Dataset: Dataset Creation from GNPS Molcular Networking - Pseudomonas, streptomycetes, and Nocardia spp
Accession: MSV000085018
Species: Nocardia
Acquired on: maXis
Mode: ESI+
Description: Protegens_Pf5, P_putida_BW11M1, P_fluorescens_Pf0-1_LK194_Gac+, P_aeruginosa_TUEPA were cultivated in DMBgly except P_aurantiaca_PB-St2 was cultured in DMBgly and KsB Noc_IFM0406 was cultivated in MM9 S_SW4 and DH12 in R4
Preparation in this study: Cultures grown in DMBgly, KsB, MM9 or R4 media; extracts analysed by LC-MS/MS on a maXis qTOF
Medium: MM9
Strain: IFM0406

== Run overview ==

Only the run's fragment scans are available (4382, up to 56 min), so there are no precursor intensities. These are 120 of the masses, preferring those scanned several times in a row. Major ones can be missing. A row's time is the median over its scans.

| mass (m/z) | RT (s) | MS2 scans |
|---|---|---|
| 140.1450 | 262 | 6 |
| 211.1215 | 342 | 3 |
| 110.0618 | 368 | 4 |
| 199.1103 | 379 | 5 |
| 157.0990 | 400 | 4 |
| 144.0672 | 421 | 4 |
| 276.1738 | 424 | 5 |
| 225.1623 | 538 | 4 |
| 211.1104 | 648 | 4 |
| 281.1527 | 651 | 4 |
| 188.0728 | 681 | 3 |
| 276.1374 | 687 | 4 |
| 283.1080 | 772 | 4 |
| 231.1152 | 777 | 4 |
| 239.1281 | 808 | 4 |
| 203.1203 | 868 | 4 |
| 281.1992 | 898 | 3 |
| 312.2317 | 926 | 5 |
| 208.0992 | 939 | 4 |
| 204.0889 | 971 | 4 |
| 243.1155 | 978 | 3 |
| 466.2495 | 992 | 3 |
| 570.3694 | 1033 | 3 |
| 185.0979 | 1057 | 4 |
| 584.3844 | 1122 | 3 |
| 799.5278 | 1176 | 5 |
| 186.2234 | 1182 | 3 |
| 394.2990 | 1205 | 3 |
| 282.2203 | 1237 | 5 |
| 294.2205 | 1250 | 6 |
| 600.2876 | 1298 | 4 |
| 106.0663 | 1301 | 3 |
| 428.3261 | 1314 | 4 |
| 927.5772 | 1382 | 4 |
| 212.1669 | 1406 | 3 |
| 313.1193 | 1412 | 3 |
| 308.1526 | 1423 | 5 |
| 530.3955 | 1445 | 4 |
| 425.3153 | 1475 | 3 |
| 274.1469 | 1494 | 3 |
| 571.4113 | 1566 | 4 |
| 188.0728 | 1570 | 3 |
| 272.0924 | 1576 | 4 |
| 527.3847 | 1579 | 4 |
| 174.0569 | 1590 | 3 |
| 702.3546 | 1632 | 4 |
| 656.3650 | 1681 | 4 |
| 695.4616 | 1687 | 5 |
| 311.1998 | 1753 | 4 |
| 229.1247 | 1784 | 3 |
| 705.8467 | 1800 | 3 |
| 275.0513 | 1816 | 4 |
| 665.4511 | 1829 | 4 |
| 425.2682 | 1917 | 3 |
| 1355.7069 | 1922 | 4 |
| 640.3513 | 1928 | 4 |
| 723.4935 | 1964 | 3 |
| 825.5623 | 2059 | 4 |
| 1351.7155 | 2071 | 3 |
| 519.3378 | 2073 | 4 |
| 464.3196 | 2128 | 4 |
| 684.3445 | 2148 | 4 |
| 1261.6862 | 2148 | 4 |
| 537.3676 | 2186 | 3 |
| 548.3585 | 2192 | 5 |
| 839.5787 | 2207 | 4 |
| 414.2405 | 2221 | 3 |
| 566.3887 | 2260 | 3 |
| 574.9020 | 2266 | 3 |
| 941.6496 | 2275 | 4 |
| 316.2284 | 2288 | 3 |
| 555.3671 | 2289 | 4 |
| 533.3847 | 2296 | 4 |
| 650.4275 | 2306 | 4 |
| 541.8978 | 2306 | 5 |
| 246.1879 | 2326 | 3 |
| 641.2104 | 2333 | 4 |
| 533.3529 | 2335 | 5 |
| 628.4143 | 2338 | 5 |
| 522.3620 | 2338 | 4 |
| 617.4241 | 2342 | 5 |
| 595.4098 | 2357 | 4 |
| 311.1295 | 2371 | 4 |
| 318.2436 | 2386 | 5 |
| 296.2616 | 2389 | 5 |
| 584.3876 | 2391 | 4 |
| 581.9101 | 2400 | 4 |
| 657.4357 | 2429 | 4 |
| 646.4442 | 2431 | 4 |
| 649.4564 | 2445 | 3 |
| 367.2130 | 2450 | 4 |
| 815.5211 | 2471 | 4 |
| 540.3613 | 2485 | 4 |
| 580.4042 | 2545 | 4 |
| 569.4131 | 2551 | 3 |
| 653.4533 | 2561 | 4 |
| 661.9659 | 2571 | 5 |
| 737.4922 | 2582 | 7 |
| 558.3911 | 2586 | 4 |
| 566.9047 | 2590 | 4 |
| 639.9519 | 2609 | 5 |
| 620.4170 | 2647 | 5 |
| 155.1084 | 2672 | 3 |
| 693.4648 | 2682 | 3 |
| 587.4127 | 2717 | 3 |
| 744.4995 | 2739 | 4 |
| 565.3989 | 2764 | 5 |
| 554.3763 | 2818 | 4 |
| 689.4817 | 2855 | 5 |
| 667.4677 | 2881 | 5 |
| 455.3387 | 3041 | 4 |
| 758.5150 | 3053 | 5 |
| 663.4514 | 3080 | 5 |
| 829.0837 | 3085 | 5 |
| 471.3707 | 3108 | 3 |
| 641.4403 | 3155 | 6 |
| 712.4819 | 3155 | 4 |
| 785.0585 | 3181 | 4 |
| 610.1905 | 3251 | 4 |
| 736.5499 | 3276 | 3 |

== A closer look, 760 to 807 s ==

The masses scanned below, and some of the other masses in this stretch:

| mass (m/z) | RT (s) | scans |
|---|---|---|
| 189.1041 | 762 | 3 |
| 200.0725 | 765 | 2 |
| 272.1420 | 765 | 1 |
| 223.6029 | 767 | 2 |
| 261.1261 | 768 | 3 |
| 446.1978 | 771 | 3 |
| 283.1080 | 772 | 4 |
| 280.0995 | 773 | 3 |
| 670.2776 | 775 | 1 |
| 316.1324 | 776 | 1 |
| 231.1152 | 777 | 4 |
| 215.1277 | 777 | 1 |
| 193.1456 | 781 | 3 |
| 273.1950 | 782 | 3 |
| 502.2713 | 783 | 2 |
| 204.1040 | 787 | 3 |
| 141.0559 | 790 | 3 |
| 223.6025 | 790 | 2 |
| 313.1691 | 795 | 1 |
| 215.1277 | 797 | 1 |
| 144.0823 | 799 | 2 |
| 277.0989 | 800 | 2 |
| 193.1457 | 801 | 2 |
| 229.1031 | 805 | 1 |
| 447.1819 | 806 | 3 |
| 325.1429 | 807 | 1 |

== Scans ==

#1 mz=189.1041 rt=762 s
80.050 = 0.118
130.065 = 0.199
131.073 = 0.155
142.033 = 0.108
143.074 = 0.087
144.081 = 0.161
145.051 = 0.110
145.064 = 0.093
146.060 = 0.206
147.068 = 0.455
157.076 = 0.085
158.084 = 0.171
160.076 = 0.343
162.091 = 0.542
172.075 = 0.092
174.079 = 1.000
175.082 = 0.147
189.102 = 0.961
Ion formula C11H13N2O+; adduct and structure open. (p = 1.00).
Peak assignments:
80.050: C5H6N+ (C6H7NO lost)
130.065: C9H8N+ (C2H5NO lost)
131.073: C9H9N+•
144.081: C10H10N+ (CH3NO lost)
145.051: C9H7NO+•
145.064: C10H9O+ (CH4N2 lost)
146.060: C9H8NO+ (C2H5N lost)
147.068: C9H9NO+•
157.076: C10H9N2+ (CH4O lost)
158.084: C10H10N2+•
160.076: C10H10NO+ (CH3N lost)
162.091: C10H12NO+ (HCN lost)
172.075: C11H10NO+ (NH3 lost)
174.079: C10H10N2O+•
189.102: precursor

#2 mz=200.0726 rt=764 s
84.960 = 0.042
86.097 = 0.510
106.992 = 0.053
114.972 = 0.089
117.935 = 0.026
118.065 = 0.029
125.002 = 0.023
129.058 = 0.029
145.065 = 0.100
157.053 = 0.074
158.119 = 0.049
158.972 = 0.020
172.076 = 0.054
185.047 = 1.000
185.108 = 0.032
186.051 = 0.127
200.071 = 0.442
Likely formula C12H9NO2 ([M+H]+, ion C12H10NO2+). (p = 0.83).
Peak assignments:
145.065: C10H9O+ (C2HNO lost)
172.076: C11H10NO+ (CO lost)
185.047: C11H7NO2+•
200.071: precursor
Chance of each structure for C12H9NO2 [M+H]+:
Dictamnine, COc1c2ccccc2nc2occc12 12%
other 88%

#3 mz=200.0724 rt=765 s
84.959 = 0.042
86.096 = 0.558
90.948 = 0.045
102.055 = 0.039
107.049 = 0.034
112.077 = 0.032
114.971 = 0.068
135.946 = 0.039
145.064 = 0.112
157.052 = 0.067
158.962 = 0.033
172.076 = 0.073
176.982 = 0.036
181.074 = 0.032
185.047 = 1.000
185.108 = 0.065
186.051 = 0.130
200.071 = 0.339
Likely formula C12H9NO2 ([M+H]+, ion C12H10NO2+). (p = 0.83).
Peak assignments:
145.064: C10H9O+ (C2HNO lost)
172.076: C11H10NO+ (CO lost)
185.047: C11H7NO2+•
200.071: precursor
Chance of each structure for C12H9NO2 [M+H]+:
Dictamnine, COc1c2ccccc2nc2occc12 11%
other 89%

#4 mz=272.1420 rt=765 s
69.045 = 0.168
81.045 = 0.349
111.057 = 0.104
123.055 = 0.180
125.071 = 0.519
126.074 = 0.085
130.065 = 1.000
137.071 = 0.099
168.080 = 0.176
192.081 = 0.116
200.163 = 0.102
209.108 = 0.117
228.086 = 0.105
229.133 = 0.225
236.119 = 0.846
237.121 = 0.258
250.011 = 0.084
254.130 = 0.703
Likely formula C15H17N3O2 ([M+H]+, ion C15H18N3O2+). (p = 0.83).
Peak assignments:
69.045: C3H5N2+
81.045: C4H5N2+ (C11H13NO2 lost)
123.055: C6H7N2O+ (C9H11NO lost)
125.071: C6H9N2O+ (C9H9NO lost)
130.065: C9H8N+ (C6H10N2O2 lost)
137.071: C7H9N2O+ (C8H9NO lost)
168.080: C12H10N+ (C3H8N2O2 lost)
192.081: C14H10N+
209.108: C14H13N2+ (CH5NO2 lost)
229.133: C14H17N2O+ (HNCO lost)
236.119: C15H14N3+ (2 H2O lost)
254.130: C15H16N3O+ (H2O lost)

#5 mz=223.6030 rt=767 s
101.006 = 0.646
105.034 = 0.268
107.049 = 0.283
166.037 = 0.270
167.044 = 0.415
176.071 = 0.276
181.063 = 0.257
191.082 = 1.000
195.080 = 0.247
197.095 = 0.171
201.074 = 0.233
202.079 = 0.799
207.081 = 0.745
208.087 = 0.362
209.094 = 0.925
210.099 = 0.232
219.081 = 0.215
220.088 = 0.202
No annotation.

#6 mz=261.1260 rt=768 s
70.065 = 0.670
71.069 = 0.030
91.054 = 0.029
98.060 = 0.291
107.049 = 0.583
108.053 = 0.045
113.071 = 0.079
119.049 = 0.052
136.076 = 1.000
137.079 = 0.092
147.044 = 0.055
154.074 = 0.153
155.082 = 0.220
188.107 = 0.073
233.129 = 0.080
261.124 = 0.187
Putatively cyclo(tyrosyl-prolyl) (C14H16N2O3, [M+H]+): O=C1NC(Cc2ccc(O)cc2)C(=O)N2CCCC12. Belongs to Organic acids and derivatives > Carboxylic acids and derivatives.
Peak assignments:
70.065: C4H8N+ pyrrolinium (proline/pyrrolidine immonium)
98.060: C5H8NO+ (C9H9NO2 lost)
107.049: C7H7O+ hydroxybenzyl
113.071: C5H9N2O+ (C9H8O2 lost)
119.049: C8H7O+ (C6H10N2O2 lost)
136.076: C8H10NO+ tyrosine immonium
147.044: C9H7O2+ (C5H10N2O lost)
154.074: C7H10N2O2+•
155.082: C7H11N2O2+ (*C1NC(=O)C2CCCN2C1=O)
188.107: C12H14NO+ (C2H3NO2 lost)
233.129: C13H17N2O2+ (CO lost)
261.124: precursor

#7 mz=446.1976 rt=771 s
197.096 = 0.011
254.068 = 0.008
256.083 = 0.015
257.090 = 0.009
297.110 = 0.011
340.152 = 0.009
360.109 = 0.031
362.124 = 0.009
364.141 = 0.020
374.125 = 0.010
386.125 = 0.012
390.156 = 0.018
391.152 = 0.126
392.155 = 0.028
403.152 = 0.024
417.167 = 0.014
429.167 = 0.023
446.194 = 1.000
Mass differences fit NH3 to 429.167. Tentative formulas, best first: C22H28N3O7+ 0.56. Top candidate: [M+H]+ of C22H27N3O7. Under C22H28N3O7+: fragment formulas: 429.167 C22H25N2O7+, 417.167 C21H25N2O7+, 403.152 C20H23N2O7+, 391.152 C19H23N2O7+, 390.156 C20H24NO7+, 386.125 C20H20NO7+, 374.125 C19H20NO7+, 364.141 C18H22NO7+, 362.124 C18H20NO7+, 360.109 C18H18NO7+, 340.152 C15H22N3O6+, 297.110 C13H17N2O6+, 256.083 C11H14NO6+, 254.068 C11H12NO6+, 197.096 C14H13O+.

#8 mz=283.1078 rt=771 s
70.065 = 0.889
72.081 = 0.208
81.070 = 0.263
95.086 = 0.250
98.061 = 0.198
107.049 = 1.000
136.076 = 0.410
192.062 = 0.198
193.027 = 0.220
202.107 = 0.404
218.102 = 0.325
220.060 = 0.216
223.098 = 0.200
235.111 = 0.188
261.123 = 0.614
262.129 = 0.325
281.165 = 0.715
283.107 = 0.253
Appears at about the same time as scan 6, and the two masses fit one molecule, C14H16N2O3, as [M+H]+ there and [M+Na]+ here. [M+Na]+ of C14H16N2O3: cyclo(tyrosyl-prolyl), O=C1NC(Cc2ccc(O)cc2)C(=O)N2CCCC12, or an isomer much like it. (p = 0.92). Class: Carboxylic acids and derivatives. This ion alone may not settle the call.
Peak assignments:
70.065: C4H8N+
72.081: C4H10N+
81.070: C6H9+
95.086: C7H11+ (C7H5N2NaO3 lost)
98.061: C5H8NO+ (C9H8NNaO2 lost)
107.049: C7H7O+ (C7H9N2NaO2 lost)
136.076: C8H10NO+ (C6H6NNaO2 lost)
192.062: C8H11NNaO3+ (C6H5N lost)
193.027: C11H6NaO2+ (C3H10N2O lost)
223.098: C13H14NNaO+•
283.107: precursor

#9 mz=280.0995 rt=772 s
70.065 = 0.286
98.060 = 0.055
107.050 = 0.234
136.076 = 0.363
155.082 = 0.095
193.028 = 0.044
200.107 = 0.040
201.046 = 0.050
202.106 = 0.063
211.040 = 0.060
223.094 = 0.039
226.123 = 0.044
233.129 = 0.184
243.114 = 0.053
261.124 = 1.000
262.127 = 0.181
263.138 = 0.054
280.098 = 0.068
Small ions: 107.050 C7H7O+, 70.065 C4H8N+. Commonly read as 70.065 (proline immonium), though other structures fit.

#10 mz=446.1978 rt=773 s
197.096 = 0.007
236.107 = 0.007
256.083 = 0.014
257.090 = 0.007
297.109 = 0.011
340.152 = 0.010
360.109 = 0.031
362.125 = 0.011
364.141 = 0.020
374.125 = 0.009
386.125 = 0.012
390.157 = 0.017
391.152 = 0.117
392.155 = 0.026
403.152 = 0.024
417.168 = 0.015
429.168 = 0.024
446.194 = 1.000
Mass differences fit NH3 to 429.168. Tentative formulas, best first: C22H28N3O7+ 0.50. Top candidate: [M+H]+ of C22H27N3O7. Under C22H28N3O7+: assigned ions: 429.168 C22H25N2O7+, 417.168 C21H25N2O7+, 403.152 C20H23N2O7+, 391.152 C19H23N2O7+, 390.157 C20H24NO7+, 386.125 C20H20NO7+, 374.125 C19H20NO7+, 364.141 C18H22NO7+, 362.125 C18H20NO7+, 360.109 C18H18NO7+, 297.109 C13H17N2O6+, 256.083 C11H14NO6+, 236.107 C16H14NO+, 197.096 C14H13O+.

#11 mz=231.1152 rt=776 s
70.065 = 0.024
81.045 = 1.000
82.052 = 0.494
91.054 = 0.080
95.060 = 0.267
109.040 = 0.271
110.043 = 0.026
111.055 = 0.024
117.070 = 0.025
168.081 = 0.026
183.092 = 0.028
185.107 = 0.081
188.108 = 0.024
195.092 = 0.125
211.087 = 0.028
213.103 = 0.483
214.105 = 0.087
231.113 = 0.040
Ion formula C13H15N2O2+; adduct and structure open. (p = 1.00). Class: Benzene and substituted derivatives.
Peak assignments:
81.045: C4H5N2+ (C9H10O2 lost)
91.054: C7H7+ (C6H8N2O2 lost)
95.060: C5H7N2+ (C8H8O2 lost)
109.040: C5H5N2O+ (C8H10O lost)
185.107: C12H13N2+ (CH2O2 lost)
195.092: C13H11N2+ (2 H2O lost)
213.103: C13H13N2O+ (H2O lost)
231.113: precursor

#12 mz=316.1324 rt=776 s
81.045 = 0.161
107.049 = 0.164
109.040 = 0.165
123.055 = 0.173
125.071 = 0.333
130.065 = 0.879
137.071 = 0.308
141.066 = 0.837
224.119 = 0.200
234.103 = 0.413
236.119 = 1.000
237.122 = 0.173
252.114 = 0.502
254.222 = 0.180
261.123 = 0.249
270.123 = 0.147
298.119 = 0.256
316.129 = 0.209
Likely formula C16H17N3O4 ([M+H]+, ion C16H18N3O4+). (p = 0.89).
Peak assignments:
81.045: C4H5N2+
107.049: C7H7O+
109.040: C5H5N2O+
123.055: C6H7N2O+ (C10H11NO3 lost)
125.071: C6H9N2O+ (C10H9NO3 lost)
130.065: C9H8N+ (C7H10N2O4 lost)
137.071: C7H9N2O+ (C9H9NO3 lost)
141.066: C6H9N2O2+ (C10H9NO2 lost)
224.119: C14H14N3+ (C2H4O4 lost)
234.103: C15H12N3+
236.119: C15H14N3+ (CH4O4 lost)
252.114: C15H14N3O+ (CH2O2 + H2O lost)
261.123: C14H17N2O3+ (C2HNO lost)
270.123: C15H16N3O2+ (CH2O2 lost)
298.119: C16H16N3O3+ (H2O lost)
316.129: precursor

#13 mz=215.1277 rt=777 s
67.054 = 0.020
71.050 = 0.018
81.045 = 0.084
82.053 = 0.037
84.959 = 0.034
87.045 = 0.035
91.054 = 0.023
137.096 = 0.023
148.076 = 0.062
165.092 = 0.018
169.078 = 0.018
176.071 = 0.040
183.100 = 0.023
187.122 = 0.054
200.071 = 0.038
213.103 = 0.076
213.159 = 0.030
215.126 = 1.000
Mass differences fit CH4O to 183.100. Small ions: 87.045 C4H7O2+, 81.045 C4H5N2+, 71.050 C4H7O+, 67.054 C5H7+.

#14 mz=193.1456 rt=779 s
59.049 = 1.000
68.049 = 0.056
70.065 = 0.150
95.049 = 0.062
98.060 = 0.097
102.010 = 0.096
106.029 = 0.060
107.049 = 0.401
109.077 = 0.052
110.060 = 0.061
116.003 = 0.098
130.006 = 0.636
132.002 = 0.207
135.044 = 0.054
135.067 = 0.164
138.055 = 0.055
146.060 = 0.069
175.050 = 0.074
Small ions: 109.077 C6H9N2+, 70.065 C4H8N+, 68.049 C4H6N+.

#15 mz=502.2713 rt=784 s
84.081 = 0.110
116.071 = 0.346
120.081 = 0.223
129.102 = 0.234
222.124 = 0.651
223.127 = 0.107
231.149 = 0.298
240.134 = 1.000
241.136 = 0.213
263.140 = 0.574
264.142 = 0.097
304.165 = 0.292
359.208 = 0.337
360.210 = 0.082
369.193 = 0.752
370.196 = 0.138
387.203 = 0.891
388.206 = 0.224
Likely formula C25H35N5O6 ([M+H]+, ion C25H36N5O6+). (p = 0.91).
Peak assignments:
84.081: C5H10N+
116.071: C5H10NO2+
120.081: C8H10N+
129.102: C6H13N2O+
222.124: C11H16N3O2+
231.149: C14H19N2O+
240.134: C11H18N3O3+
263.140: C14H19N2O3+
304.165: C16H22N3O3+ (C9H14N2O3 lost)
359.208: C19H27N4O3+ (C6H9NO3 lost)
369.193: C20H25N4O3+ (C5H11NO3 lost)
387.203: C20H27N4O4+ (C5H9NO2 lost)
Chance of each structure for C25H35N5O6 [M+H]+:
NCCCCC(NC(=O)C1CCC(=O)N1)C(=O)NC(Cc1ccccc1)C(=O)N1CCCC1C(=O)O (in silico) 20%
other 80%

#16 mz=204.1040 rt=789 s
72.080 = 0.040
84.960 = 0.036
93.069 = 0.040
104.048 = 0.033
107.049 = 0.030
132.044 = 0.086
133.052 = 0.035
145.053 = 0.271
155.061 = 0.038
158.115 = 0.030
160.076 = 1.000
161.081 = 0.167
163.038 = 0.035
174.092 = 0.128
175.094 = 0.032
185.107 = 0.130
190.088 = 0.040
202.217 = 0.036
Likely formula C12H13NO2 ([M+H]+, ion C12H14NO2+). (p = 0.81). Class: Indoles and derivatives.
Peak assignments:
132.044: C8H6NO+ (C4H8O lost)
145.053: C9H7NO+•
160.076: C10H10NO+ (C2H4O lost)
174.092: C11H12NO+ (CH2O lost)

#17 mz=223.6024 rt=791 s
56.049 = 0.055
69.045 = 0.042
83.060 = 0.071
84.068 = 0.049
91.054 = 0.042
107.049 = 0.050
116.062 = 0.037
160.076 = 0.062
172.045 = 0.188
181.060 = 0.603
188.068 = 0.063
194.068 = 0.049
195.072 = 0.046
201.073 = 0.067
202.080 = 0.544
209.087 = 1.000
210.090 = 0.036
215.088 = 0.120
Not annotated.

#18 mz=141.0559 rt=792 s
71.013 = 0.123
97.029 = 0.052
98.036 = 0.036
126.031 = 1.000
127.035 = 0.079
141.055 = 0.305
Likely formula C7H8O3 ([M+H]+, ion C7H9O3+). (p = 0.99). Class: Pyrans.
Peak assignments:
71.013: C3H3O2+ (C4H6O lost)
97.029: C5H5O2+ (C2H4O lost)
126.031: C6H6O3+•
141.055: precursor
Chance of each structure for C7H8O3 [M+H]+:
Ethyl maltol, CCc1occc(=O)c1O 47%
3-Methoxy-2-methyl-4H-pyran-4-one, COc1c(C)occc1=O 14%
3-ethyl-5-hydroxypyran-4-one, CCc1cocc(O)c1=O 10%
other 29%

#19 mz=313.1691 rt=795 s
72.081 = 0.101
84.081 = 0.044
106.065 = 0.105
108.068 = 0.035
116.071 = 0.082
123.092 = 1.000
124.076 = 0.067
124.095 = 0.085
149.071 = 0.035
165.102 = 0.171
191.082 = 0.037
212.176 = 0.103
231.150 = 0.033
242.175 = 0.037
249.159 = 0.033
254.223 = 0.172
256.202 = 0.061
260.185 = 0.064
Small ions: 123.092 C7H11N2+, 116.071 C5H10NO2+, 106.065 C7H8N+, 72.081 C4H10N+.

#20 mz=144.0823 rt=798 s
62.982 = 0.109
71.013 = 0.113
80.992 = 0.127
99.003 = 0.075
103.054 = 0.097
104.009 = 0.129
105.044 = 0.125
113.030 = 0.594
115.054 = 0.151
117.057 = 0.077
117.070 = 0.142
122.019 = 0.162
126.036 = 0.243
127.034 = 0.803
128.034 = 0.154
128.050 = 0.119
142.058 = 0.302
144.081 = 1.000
Best ion formula, uncertain: C10H10N+. Some main peaks are unassigned, so the spectrum may be mixed.

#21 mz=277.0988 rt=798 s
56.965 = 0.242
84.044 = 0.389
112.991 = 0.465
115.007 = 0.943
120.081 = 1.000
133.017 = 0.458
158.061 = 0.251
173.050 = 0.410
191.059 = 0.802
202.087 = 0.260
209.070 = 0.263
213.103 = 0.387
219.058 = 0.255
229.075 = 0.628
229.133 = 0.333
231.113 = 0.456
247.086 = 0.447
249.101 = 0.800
Mass differences fit CO to 249.101, CH2O to 247.086. Small ions: 120.081 C8H10N+, 84.044 C4H6NO+. Commonly read as 120.081 (phenylalanine immonium), 84.044 (glutamate or glutamine fragment), though other structures fit. Tentative formulas, best first: C9H17N4O4S+ 0.44.

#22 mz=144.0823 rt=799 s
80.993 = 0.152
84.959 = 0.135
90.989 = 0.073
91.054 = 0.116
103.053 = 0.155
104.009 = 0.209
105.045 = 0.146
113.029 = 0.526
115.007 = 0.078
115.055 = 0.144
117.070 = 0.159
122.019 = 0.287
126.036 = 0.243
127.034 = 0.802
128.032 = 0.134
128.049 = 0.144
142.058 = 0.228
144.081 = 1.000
Best ion formula, uncertain: C10H10N+. Some main peaks are unassigned, so the spectrum may be mixed.

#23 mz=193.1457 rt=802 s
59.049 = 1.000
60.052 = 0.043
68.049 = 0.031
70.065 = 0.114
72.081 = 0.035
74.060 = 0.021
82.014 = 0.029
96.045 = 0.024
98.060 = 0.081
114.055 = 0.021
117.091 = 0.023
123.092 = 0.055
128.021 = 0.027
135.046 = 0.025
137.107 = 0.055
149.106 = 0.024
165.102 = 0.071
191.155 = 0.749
Small ions: 137.107 C8H13N2+, 123.092 C7H11N2+, 70.065 C4H8N+.

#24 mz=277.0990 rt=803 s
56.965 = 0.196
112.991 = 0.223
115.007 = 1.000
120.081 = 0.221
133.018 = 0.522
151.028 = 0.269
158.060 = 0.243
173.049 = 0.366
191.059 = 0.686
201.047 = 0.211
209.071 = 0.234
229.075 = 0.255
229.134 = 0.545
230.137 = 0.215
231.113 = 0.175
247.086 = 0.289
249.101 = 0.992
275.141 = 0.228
Likely calcium adduct ion: CaC10H21O6+. (p = 0.94)

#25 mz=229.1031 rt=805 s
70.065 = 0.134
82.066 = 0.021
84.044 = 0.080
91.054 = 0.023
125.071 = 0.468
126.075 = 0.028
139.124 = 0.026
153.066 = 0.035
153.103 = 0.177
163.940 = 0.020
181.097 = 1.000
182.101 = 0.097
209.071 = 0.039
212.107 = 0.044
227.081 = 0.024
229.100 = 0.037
Likely formula C10H16N2O2S ([M+H]+, ion C10H17N2O2S+). (p = 0.97).
Peak assignments:
70.065: C4H8N+ (C6H9NO2S lost)
84.044: C4H6NO+ (C6H11NOS lost)
125.071: C6H9N2O+ (C4H8OS lost)
153.103: C8H13N2O+ (C2H4OS lost)
181.097: C9H13N2O2+ (CH4S lost)
229.100: precursor
Chance of each structure for C10H16N2O2S [M+H]+:
cyclo(methionylpropyl), CSCCC1NC(=O)C2CCCN2C1=O 47%
other 53%

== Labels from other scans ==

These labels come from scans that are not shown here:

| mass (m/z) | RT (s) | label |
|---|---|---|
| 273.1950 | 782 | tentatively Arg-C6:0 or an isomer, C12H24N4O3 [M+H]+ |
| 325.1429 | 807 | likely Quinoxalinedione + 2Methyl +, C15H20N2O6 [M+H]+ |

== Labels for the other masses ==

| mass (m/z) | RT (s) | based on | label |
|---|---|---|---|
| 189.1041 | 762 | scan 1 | C11H13N2O+ |
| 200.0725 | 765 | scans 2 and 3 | probably C12H9NO2 [M+H]+ |
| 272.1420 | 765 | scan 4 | probably C15H17N3O2 [M+H]+ |
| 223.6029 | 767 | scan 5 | unassigned |
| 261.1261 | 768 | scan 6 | putatively cyclo(tyrosyl-prolyl), C14H16N2O3 [M+H]+ |
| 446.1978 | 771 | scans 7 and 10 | unassigned |
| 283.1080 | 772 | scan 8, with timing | probably [M+Na]+ of the molecule that gives 261.1261 (putatively cyclo(tyrosyl-prolyl)) |
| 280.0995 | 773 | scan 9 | unassigned |
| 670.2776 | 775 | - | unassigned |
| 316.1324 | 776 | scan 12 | probably C16H17N3O4 [M+H]+ |
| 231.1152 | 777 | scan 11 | C13H15N2O2+ |
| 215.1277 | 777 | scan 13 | unassigned |
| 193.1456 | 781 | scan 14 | unassigned |
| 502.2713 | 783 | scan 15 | probably C25H35N5O6 [M+H]+ |
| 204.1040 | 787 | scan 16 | probably C12H13NO2 [M+H]+ |
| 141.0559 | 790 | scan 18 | probably C7H8O3 [M+H]+ |
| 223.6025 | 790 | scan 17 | unassigned |
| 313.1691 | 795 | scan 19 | unassigned |
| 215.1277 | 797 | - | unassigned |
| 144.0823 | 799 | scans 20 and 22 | tentatively C10H10N+ (the spectrum may be mixed) |
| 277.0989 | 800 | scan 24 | probably a calcium adduct ion |
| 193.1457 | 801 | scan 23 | unassigned |
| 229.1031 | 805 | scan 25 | probably C10H16N2O2S [M+H]+ |
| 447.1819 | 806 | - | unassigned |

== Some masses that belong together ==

- At 768 s, 2 masses probably come from one molecule, putatively cyclo(tyrosyl-prolyl) (C14H16N2O3): 261.1261 [M+H]+ and 283.1080 [M+Na]+.